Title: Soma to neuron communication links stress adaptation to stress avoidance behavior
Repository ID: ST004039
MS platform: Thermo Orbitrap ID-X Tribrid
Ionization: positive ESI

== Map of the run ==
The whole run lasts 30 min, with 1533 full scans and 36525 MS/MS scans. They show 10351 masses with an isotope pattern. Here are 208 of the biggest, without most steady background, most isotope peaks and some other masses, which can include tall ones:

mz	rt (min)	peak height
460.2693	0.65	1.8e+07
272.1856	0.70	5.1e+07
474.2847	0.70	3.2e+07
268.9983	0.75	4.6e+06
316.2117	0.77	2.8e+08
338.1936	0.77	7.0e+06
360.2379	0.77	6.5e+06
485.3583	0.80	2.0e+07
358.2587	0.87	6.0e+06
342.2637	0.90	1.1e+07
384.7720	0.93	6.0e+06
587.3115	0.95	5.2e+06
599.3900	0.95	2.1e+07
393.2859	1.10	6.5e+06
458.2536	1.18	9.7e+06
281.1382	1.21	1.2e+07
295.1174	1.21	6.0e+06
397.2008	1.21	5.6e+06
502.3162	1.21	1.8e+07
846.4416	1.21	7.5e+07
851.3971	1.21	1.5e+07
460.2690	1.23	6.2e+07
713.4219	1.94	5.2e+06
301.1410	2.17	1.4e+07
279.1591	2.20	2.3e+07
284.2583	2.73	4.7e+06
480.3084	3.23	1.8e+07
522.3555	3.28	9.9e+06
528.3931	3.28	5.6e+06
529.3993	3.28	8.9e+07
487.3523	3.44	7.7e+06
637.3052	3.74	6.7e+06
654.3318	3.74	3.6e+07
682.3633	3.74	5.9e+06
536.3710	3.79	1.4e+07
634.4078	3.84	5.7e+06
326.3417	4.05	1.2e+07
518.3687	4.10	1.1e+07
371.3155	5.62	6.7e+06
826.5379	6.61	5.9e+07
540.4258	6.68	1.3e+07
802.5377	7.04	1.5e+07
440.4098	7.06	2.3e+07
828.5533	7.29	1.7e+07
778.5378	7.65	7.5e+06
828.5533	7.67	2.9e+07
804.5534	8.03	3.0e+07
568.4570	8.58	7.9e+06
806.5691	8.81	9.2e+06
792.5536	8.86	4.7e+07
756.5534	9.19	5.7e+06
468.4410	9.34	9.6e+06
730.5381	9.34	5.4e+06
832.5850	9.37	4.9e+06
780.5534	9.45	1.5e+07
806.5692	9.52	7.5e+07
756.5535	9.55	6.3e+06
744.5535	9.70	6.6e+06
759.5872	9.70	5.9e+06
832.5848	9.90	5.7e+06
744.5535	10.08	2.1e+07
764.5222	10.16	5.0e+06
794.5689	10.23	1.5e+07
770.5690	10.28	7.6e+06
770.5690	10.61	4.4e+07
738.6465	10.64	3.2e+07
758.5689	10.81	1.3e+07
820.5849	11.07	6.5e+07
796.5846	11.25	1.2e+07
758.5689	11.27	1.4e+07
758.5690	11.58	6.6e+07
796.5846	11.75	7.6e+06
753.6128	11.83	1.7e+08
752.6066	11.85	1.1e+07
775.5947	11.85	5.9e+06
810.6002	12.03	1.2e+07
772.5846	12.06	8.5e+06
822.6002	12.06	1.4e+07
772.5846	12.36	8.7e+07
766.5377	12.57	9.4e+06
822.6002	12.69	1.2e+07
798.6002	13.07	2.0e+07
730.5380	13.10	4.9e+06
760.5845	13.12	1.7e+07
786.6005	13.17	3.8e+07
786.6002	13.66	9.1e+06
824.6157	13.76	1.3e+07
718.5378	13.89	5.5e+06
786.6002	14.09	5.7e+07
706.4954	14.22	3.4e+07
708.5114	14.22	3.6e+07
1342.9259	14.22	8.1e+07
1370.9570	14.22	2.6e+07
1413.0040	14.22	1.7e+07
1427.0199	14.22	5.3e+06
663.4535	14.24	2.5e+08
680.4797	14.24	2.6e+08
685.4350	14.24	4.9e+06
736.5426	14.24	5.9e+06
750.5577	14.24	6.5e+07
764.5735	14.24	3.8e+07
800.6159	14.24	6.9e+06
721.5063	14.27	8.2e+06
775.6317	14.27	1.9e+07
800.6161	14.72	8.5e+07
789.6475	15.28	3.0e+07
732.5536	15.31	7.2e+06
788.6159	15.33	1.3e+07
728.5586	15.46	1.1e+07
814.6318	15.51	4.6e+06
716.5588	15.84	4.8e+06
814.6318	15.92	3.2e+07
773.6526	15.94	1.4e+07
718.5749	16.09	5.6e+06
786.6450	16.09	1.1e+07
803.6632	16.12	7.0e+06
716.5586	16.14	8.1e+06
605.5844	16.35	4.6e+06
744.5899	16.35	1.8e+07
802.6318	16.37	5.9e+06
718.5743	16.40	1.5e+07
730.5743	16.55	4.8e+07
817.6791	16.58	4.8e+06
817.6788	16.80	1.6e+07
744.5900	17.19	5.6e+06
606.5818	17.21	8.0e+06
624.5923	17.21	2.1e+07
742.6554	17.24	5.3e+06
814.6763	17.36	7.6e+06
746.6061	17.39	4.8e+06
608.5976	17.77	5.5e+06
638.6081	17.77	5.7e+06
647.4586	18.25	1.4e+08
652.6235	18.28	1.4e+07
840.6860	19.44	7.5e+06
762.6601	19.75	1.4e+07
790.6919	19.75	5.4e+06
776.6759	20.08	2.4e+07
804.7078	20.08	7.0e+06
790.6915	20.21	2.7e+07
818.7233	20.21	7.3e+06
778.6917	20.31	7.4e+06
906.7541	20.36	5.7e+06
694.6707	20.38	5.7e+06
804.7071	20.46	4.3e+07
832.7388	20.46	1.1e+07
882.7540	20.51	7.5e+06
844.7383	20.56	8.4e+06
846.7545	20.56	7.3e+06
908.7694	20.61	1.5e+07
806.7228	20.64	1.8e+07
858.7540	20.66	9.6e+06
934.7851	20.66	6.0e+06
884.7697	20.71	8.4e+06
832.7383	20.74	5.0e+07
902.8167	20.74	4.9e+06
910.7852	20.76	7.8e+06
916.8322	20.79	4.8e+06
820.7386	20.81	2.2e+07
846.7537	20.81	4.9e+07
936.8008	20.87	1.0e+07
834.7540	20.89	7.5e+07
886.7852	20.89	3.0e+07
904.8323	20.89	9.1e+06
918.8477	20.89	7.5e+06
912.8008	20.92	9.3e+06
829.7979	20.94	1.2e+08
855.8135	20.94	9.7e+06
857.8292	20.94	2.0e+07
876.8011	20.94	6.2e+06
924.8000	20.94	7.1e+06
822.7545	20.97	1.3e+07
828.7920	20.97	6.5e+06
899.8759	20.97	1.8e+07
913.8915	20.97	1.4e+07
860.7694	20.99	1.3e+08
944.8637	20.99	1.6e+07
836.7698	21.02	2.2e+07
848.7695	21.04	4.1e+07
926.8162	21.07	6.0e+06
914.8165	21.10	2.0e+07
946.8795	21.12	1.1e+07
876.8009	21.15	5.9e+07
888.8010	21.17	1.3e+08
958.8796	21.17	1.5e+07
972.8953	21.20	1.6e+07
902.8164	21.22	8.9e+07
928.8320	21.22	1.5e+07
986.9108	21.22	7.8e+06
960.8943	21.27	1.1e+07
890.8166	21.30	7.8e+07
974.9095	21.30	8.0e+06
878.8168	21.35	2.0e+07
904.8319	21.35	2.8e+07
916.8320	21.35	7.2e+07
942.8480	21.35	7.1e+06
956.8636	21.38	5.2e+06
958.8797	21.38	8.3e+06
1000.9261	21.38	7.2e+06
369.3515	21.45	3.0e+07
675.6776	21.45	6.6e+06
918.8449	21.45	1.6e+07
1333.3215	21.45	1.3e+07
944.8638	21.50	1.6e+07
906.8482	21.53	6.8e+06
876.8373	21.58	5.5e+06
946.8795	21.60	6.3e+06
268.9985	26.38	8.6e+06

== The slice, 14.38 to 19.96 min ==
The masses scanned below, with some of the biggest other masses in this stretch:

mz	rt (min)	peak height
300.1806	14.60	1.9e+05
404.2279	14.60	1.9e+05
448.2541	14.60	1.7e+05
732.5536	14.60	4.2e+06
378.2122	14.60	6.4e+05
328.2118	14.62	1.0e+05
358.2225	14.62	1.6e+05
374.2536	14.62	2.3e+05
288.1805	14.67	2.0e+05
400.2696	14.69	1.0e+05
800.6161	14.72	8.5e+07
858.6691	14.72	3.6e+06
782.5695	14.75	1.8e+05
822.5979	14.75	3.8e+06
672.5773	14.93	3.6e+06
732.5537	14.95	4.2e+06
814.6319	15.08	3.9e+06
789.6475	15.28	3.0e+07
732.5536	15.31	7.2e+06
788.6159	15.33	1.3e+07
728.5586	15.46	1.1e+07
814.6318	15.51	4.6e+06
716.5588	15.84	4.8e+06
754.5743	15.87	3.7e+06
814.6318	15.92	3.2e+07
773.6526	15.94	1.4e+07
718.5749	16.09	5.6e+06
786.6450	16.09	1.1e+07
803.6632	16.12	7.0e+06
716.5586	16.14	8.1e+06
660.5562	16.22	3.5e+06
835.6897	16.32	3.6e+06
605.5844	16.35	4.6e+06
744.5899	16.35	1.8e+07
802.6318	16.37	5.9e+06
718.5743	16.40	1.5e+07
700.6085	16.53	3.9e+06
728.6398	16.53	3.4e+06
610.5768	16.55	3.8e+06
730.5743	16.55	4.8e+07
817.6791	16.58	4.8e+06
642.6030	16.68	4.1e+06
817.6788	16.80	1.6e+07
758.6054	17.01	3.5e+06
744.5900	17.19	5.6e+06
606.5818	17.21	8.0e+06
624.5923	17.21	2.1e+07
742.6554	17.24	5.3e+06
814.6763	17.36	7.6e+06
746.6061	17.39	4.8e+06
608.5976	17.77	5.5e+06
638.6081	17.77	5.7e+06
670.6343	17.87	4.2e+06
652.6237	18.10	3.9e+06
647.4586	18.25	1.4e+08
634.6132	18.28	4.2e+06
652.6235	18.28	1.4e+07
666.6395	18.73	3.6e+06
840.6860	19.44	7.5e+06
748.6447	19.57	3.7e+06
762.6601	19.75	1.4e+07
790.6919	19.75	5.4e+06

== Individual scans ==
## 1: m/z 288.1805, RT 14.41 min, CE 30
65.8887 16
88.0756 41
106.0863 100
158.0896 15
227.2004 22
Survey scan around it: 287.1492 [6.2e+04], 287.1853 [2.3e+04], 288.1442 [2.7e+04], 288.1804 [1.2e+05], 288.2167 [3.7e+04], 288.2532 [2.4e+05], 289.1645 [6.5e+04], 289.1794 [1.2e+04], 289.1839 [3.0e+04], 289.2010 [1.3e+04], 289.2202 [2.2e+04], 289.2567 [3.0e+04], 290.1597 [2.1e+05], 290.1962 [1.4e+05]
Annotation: Tentative composition C14H26NO5+. A better scan would help confirm this. The spectrum may be mixed.
Annotated peaks: 106.0863 C4H12NO2+; 88.0756 C4H10NO+

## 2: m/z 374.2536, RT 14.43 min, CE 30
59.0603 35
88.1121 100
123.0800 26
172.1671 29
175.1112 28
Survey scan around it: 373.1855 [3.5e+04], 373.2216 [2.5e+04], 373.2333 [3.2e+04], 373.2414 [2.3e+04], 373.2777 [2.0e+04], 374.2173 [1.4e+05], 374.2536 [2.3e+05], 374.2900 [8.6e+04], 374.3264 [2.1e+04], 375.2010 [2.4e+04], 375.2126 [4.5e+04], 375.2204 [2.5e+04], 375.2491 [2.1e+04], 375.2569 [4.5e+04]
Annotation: Tentative composition C19H36NO6+. A better scan would help confirm this. The spectrum may be mixed.
Annotated peaks: 175.1112 C12H15O+; 123.0800 C8H11O+; 88.1121 C5H14N+

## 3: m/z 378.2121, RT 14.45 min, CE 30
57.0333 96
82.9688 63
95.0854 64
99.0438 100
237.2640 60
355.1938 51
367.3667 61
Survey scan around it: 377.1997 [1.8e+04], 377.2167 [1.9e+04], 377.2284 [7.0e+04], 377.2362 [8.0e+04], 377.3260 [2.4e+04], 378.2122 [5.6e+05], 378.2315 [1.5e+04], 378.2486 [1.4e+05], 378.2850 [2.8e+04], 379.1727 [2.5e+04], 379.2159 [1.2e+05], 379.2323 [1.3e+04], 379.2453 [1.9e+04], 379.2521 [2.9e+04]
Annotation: Ion C17H32NO8+, likely [M+NH4]+ of C17H28O8; structure open. A better scan would help confirm this.
Structure candidates for C17H28O8 [M+NH4]+, most likely first: C(OCC(COCC1CO1)(COCC1CO1)COCC1CO1)C1CO1 (0.34); CCC(=O)OCC(COC(=O)CC)(COC(=O)CC)COC(=O)CC (0.05); not listed (0.61)
Annotated peaks: 99.0438 C5H7O2+; 95.0854 C7H11+; 57.0333 C3H5O+

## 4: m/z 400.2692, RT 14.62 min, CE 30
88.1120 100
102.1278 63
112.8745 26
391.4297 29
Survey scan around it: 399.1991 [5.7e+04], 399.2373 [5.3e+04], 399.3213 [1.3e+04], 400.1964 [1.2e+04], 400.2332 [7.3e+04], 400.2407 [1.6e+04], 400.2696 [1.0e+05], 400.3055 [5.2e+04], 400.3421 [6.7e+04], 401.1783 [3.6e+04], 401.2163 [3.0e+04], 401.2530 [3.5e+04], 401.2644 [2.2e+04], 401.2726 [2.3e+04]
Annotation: Tentative composition C21H38NO6+. The spectrum may be mixed.
Annotated peaks: 102.1278 C6H16N+; 88.1120 C5H14N+

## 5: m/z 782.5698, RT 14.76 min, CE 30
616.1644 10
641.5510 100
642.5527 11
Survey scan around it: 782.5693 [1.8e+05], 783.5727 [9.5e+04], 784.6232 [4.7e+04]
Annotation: Composition C44H81NO8P+; not identified further. Class: Glycerophospholipids.
Annotated peaks: 641.5510 C42H73O4+

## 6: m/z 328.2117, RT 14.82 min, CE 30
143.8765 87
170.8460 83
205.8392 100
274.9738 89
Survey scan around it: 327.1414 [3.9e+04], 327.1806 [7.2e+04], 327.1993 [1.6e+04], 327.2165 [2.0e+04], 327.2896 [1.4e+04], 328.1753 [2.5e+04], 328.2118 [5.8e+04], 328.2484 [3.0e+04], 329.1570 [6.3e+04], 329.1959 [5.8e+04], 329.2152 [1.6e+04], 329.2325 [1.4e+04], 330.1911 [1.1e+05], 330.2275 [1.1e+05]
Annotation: Tentative composition C17H30NO5+. Another ion of the same compound would help confirm this. Some main peaks are unassigned, so the spectrum may be mixed.

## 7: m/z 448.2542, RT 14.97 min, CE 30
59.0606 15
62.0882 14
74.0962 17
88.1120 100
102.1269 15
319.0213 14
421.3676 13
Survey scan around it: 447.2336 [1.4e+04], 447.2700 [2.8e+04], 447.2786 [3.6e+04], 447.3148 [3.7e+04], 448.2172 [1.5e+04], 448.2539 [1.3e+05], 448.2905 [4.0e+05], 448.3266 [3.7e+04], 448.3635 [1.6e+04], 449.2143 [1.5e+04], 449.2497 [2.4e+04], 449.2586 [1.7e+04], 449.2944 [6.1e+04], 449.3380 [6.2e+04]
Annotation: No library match. No formula scored well. Fragments with one fitting formula: 88.1120 C5H14N+, 74.0962 C4H12N+, 59.0606 C2H7N2+. The spectrum may be mixed.

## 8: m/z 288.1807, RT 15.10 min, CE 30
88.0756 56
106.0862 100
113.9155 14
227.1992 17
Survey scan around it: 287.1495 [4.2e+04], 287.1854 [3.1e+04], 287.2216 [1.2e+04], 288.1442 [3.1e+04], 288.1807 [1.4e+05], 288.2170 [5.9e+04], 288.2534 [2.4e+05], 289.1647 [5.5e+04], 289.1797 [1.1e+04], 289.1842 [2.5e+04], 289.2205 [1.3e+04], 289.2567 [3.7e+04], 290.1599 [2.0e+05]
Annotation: Tentative composition C14H26NO5+. A better scan would help confirm this. The spectrum may be mixed.
Annotated peaks: 106.0862 C4H12NO2+; 88.0756 C4H10NO+

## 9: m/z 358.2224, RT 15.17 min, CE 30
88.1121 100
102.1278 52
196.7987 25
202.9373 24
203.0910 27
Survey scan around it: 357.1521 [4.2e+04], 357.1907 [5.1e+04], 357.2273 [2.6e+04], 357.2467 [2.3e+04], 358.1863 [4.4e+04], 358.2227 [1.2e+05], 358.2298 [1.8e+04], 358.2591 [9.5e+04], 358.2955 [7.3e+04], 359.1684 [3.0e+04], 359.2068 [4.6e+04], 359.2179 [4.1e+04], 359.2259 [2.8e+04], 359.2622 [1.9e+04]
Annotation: Tentative composition C18H32NO6+. A better scan would help confirm this. The spectrum may be mixed.
Annotated peaks: 203.0910 C9H15O5+; 102.1278 C6H16N+; 88.1121 C5H14N+

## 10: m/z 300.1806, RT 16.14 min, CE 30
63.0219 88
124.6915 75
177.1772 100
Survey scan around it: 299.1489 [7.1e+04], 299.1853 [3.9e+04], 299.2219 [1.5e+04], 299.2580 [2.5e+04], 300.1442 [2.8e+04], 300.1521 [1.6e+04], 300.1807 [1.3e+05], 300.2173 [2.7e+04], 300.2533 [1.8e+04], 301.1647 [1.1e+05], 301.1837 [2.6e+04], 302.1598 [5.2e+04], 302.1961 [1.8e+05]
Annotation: Tentative composition C15H26NO5+. Another ion of the same compound would help confirm this. Some main peaks are unassigned, so the spectrum may be mixed.

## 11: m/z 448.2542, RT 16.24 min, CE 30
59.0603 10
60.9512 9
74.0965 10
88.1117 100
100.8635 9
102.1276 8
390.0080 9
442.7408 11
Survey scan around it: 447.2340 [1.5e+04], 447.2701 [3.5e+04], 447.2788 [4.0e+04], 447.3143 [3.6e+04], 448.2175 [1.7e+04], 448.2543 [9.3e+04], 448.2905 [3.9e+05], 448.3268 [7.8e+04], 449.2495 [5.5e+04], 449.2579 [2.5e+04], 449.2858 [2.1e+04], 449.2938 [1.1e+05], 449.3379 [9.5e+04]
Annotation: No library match. No formula scored well. Fragments with one fitting formula: 102.1276 C6H16N+, 88.1117 C5H14N+, 74.0965 C4H12N+, 59.0603 C2H7N2+. The spectrum may be mixed.

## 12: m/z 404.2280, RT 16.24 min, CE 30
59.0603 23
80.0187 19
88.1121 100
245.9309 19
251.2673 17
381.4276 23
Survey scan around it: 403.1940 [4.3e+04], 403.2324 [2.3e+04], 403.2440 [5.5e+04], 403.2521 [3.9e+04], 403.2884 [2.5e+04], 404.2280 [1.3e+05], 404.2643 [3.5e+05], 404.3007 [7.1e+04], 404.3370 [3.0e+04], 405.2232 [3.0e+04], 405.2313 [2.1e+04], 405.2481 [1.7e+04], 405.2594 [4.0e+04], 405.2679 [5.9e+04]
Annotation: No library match. No formula scored well. Fragments with one fitting formula: 88.1121 C5H14N+, 59.0603 C2H7N2+. The spectrum may be mixed.

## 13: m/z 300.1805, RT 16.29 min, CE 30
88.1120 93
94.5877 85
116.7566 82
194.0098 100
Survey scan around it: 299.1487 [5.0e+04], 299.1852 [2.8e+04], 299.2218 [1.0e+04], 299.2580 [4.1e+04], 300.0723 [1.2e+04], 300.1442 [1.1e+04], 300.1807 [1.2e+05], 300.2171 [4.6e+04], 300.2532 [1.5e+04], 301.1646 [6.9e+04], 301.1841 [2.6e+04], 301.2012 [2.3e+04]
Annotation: Tentative composition C15H26NO5+. A better scan would help confirm this. Some main peaks are unassigned, so the spectrum may be mixed.

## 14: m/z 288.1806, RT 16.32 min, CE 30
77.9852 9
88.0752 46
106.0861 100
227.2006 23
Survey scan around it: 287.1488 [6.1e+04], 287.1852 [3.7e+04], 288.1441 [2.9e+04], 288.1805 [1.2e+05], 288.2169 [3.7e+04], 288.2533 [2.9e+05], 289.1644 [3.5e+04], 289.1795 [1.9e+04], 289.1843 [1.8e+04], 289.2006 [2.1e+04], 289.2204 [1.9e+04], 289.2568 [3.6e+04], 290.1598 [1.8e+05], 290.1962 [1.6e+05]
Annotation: Tentative composition C14H26NO5+. A better scan would help confirm this. The spectrum may be mixed.
Annotated peaks: 106.0861 C4H12NO2+; 88.0752 C4H10NO+

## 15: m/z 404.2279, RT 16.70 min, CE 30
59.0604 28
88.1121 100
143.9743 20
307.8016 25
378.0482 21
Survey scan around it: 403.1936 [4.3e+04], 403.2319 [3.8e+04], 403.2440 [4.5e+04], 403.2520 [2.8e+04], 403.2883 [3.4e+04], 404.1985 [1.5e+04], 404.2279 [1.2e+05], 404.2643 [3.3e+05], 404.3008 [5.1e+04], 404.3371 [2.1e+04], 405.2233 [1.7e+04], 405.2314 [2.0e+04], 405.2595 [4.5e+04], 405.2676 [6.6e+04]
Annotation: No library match. No formula scored well. Fragments with one fitting formula: 88.1121 C5H14N+, 59.0604 C2H7N2+. The spectrum may be mixed.

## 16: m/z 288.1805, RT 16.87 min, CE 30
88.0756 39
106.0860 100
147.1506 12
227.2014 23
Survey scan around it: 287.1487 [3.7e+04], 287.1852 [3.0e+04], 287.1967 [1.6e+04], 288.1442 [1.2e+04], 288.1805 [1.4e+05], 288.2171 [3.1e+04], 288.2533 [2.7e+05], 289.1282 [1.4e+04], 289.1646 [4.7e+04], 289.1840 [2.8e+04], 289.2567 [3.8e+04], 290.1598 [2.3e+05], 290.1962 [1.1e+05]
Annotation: Composition C14H26NO5+; not identified further. A better scan would help confirm this. The spectrum may be mixed.
Annotated peaks: 106.0860 C4H12NO2+; 88.0756 C4H10NO+

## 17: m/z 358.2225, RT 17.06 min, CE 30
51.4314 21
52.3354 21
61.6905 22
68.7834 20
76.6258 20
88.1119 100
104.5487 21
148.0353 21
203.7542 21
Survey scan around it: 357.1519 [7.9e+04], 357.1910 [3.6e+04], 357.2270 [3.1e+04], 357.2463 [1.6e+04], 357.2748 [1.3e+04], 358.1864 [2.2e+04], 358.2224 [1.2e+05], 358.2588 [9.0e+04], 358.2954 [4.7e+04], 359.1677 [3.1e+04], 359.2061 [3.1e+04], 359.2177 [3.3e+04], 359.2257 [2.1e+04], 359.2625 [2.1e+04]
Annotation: Tentative composition C18H32NO6+. Another ion of the same compound would help confirm this. Some main peaks are unassigned, so the spectrum may be mixed. The spectrum may be mixed.

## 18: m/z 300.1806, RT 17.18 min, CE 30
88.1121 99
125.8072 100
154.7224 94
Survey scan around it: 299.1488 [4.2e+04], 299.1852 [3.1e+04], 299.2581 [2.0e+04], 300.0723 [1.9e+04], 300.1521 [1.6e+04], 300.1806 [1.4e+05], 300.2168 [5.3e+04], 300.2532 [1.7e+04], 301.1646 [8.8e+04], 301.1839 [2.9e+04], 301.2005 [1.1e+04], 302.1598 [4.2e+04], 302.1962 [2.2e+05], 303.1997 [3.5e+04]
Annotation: Tentative composition C15H26NO5+. Another ion of the same compound would help confirm this. Some main peaks are unassigned, so the spectrum may be mixed.

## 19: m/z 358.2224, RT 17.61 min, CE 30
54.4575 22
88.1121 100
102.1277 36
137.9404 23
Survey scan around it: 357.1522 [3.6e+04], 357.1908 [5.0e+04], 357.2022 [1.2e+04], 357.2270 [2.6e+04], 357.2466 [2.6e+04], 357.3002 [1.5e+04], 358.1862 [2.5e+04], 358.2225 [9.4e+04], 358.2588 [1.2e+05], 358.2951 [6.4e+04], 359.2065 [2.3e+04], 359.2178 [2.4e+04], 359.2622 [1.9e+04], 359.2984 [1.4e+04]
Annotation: Tentative composition C18H32NO6+. Another ion of the same compound would help confirm this. The spectrum may be mixed.
Annotated peaks: 102.1277 C6H16N+; 88.1121 C5H14N+

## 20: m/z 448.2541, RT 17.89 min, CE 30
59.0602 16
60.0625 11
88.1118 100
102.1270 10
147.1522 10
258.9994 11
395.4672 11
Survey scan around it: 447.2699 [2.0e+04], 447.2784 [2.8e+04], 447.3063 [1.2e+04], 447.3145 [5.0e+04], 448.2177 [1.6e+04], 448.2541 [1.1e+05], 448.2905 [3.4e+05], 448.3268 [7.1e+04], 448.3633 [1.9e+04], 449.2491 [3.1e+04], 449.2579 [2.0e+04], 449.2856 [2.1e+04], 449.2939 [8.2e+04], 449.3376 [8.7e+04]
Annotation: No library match. No formula scored well. Fragments with one fitting formula: 88.1118 C5H14N+, 59.0602 C2H7N2+. The spectrum may be mixed.

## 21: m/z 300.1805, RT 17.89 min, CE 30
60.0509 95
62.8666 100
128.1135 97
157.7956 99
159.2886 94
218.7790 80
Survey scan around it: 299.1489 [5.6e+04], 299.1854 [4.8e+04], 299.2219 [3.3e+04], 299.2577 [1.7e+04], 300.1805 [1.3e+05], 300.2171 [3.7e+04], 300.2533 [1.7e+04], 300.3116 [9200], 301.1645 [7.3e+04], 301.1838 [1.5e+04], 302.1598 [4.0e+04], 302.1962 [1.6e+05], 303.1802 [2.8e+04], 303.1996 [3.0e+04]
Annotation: Tentative composition C15H26NO5+. A better scan would help confirm this. Some main peaks are unassigned, so the spectrum may be mixed.

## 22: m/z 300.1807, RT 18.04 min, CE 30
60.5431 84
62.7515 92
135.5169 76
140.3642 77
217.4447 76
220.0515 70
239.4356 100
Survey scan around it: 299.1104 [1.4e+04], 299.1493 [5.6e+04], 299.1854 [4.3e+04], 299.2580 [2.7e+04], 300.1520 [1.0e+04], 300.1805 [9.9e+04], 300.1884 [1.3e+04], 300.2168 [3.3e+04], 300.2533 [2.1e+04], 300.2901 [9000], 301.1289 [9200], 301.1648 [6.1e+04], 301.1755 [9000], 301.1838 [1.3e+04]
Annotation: Composition C15H26NO5+; not identified further. A better scan would help confirm this. Some main peaks are unassigned, so the spectrum may be mixed.

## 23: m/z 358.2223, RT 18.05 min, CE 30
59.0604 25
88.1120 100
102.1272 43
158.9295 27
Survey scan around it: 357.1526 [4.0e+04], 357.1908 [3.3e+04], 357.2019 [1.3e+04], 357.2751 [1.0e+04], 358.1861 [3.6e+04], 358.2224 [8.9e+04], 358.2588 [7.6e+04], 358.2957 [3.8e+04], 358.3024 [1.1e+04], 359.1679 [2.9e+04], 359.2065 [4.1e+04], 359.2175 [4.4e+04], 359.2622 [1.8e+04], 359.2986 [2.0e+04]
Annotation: Tentative composition C18H32NO6+. A better scan would help confirm this. The spectrum may be mixed.
Annotated peaks: 102.1272 C6H16N+; 88.1120 C5H14N+

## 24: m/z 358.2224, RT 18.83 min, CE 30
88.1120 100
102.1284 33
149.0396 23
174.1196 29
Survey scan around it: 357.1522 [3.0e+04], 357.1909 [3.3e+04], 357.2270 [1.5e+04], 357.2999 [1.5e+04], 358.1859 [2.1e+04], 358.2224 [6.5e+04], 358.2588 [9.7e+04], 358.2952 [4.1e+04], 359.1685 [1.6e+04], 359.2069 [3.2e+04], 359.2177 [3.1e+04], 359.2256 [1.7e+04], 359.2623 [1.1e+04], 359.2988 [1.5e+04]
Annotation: Tentative composition C18H32NO6+. A better scan would help confirm this. The spectrum may be mixed.
Annotated peaks: 102.1284 C6H16N+; 88.1120 C5H14N+

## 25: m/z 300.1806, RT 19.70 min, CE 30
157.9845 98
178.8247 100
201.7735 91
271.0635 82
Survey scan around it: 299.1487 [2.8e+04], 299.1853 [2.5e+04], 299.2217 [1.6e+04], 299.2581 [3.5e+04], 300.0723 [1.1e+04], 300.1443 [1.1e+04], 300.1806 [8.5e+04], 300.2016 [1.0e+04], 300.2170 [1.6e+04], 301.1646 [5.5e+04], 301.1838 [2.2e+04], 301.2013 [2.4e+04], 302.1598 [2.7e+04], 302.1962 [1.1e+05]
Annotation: Tentative composition C15H26NO5+. Another ion of the same compound would help confirm this. Some main peaks are unassigned, so the spectrum may be mixed.

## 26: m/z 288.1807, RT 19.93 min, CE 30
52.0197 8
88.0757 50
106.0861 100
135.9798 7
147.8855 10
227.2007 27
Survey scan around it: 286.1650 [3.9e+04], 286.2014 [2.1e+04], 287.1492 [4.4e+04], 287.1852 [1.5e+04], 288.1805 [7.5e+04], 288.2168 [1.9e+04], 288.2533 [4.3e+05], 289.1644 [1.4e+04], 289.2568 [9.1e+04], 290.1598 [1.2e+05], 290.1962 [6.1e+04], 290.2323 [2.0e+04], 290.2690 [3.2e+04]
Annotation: Tentative composition C14H26NO5+. Possibly formed in the source. The spectrum may be mixed.
Annotated peaks: 106.0861 C4H12NO2+; 88.0757 C4H10NO+

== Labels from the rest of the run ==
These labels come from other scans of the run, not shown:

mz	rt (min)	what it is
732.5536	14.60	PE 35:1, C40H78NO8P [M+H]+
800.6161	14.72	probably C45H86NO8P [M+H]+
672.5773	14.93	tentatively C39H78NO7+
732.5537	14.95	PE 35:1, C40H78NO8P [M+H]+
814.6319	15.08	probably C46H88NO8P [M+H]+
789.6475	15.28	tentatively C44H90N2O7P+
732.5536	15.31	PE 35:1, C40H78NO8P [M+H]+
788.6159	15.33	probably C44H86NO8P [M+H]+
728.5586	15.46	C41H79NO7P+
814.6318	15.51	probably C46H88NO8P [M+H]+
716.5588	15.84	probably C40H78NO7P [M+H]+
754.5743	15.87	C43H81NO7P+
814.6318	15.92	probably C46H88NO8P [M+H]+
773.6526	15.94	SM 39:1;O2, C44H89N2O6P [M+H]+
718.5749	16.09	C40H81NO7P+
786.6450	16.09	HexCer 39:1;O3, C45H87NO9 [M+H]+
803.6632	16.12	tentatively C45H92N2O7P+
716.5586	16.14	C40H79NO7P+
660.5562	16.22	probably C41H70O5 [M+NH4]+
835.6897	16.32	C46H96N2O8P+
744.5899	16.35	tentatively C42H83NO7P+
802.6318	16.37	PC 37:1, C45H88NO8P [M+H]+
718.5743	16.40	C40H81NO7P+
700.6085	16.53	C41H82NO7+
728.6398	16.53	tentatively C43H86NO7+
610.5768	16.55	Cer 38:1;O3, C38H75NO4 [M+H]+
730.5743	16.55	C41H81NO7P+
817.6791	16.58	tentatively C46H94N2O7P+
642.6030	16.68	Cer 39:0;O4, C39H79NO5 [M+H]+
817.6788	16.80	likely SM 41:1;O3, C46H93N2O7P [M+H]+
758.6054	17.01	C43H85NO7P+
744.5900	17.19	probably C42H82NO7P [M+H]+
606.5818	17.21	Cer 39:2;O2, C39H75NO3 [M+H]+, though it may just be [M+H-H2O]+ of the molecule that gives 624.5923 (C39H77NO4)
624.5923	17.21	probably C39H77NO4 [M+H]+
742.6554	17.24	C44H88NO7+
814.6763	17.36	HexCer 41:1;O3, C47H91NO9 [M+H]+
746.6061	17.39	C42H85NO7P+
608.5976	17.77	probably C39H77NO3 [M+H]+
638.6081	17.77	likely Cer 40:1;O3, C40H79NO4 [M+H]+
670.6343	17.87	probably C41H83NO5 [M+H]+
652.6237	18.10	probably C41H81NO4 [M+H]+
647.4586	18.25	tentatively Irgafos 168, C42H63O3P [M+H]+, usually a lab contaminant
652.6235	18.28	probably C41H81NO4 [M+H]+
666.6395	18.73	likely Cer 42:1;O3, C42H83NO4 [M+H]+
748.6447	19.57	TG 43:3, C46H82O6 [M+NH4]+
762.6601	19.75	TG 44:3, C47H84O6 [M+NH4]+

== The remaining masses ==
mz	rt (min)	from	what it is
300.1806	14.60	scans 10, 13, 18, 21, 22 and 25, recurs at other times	tentatively C15H26NO5+ (the spectrum may be mixed) (perhaps background, or a peak's tail)
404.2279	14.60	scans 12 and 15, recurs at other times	not assigned (perhaps background, or a peak's tail)
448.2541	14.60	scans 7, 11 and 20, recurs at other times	not assigned (perhaps background, or a peak's tail)
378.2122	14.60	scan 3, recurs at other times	probably C17H28O8 [M+NH4]+ (perhaps background, or a peak's tail)
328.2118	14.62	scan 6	tentatively C17H30NO5+ (the spectrum may be mixed)
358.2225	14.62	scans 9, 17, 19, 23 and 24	tentatively C18H32NO6+ (the spectrum may be mixed)
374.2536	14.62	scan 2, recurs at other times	tentatively C19H36NO6+ (the spectrum may be mixed) (perhaps background, or a peak's tail)
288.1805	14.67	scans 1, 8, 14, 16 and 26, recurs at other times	tentatively C14H26NO5+ (the spectrum may be mixed) (perhaps background, or a peak's tail)
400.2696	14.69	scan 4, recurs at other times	tentatively C21H38NO6+ (the spectrum may be mixed) (perhaps background, or a peak's tail)
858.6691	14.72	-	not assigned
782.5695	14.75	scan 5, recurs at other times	C44H81NO8P+ (perhaps background, or a peak's tail)
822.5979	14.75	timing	probably [M+Na]+ of the molecule that gives 800.6161 (C45H86NO8P)
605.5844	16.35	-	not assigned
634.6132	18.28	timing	probably [M+H-H2O]+ of the molecule that gives 652.6235 (C41H81NO4)
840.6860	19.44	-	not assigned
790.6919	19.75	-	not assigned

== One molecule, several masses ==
- At 14.72 min, 2 masses probably come from one molecule, C45H86NO8P: 800.6161 [M+H]+ and 822.5979 [M+Na]+.
- At 18.28 min, 2 masses probably come from one molecule, C41H81NO4: 652.6235 [M+H]+ and 634.6132 [M+H-H2O]+.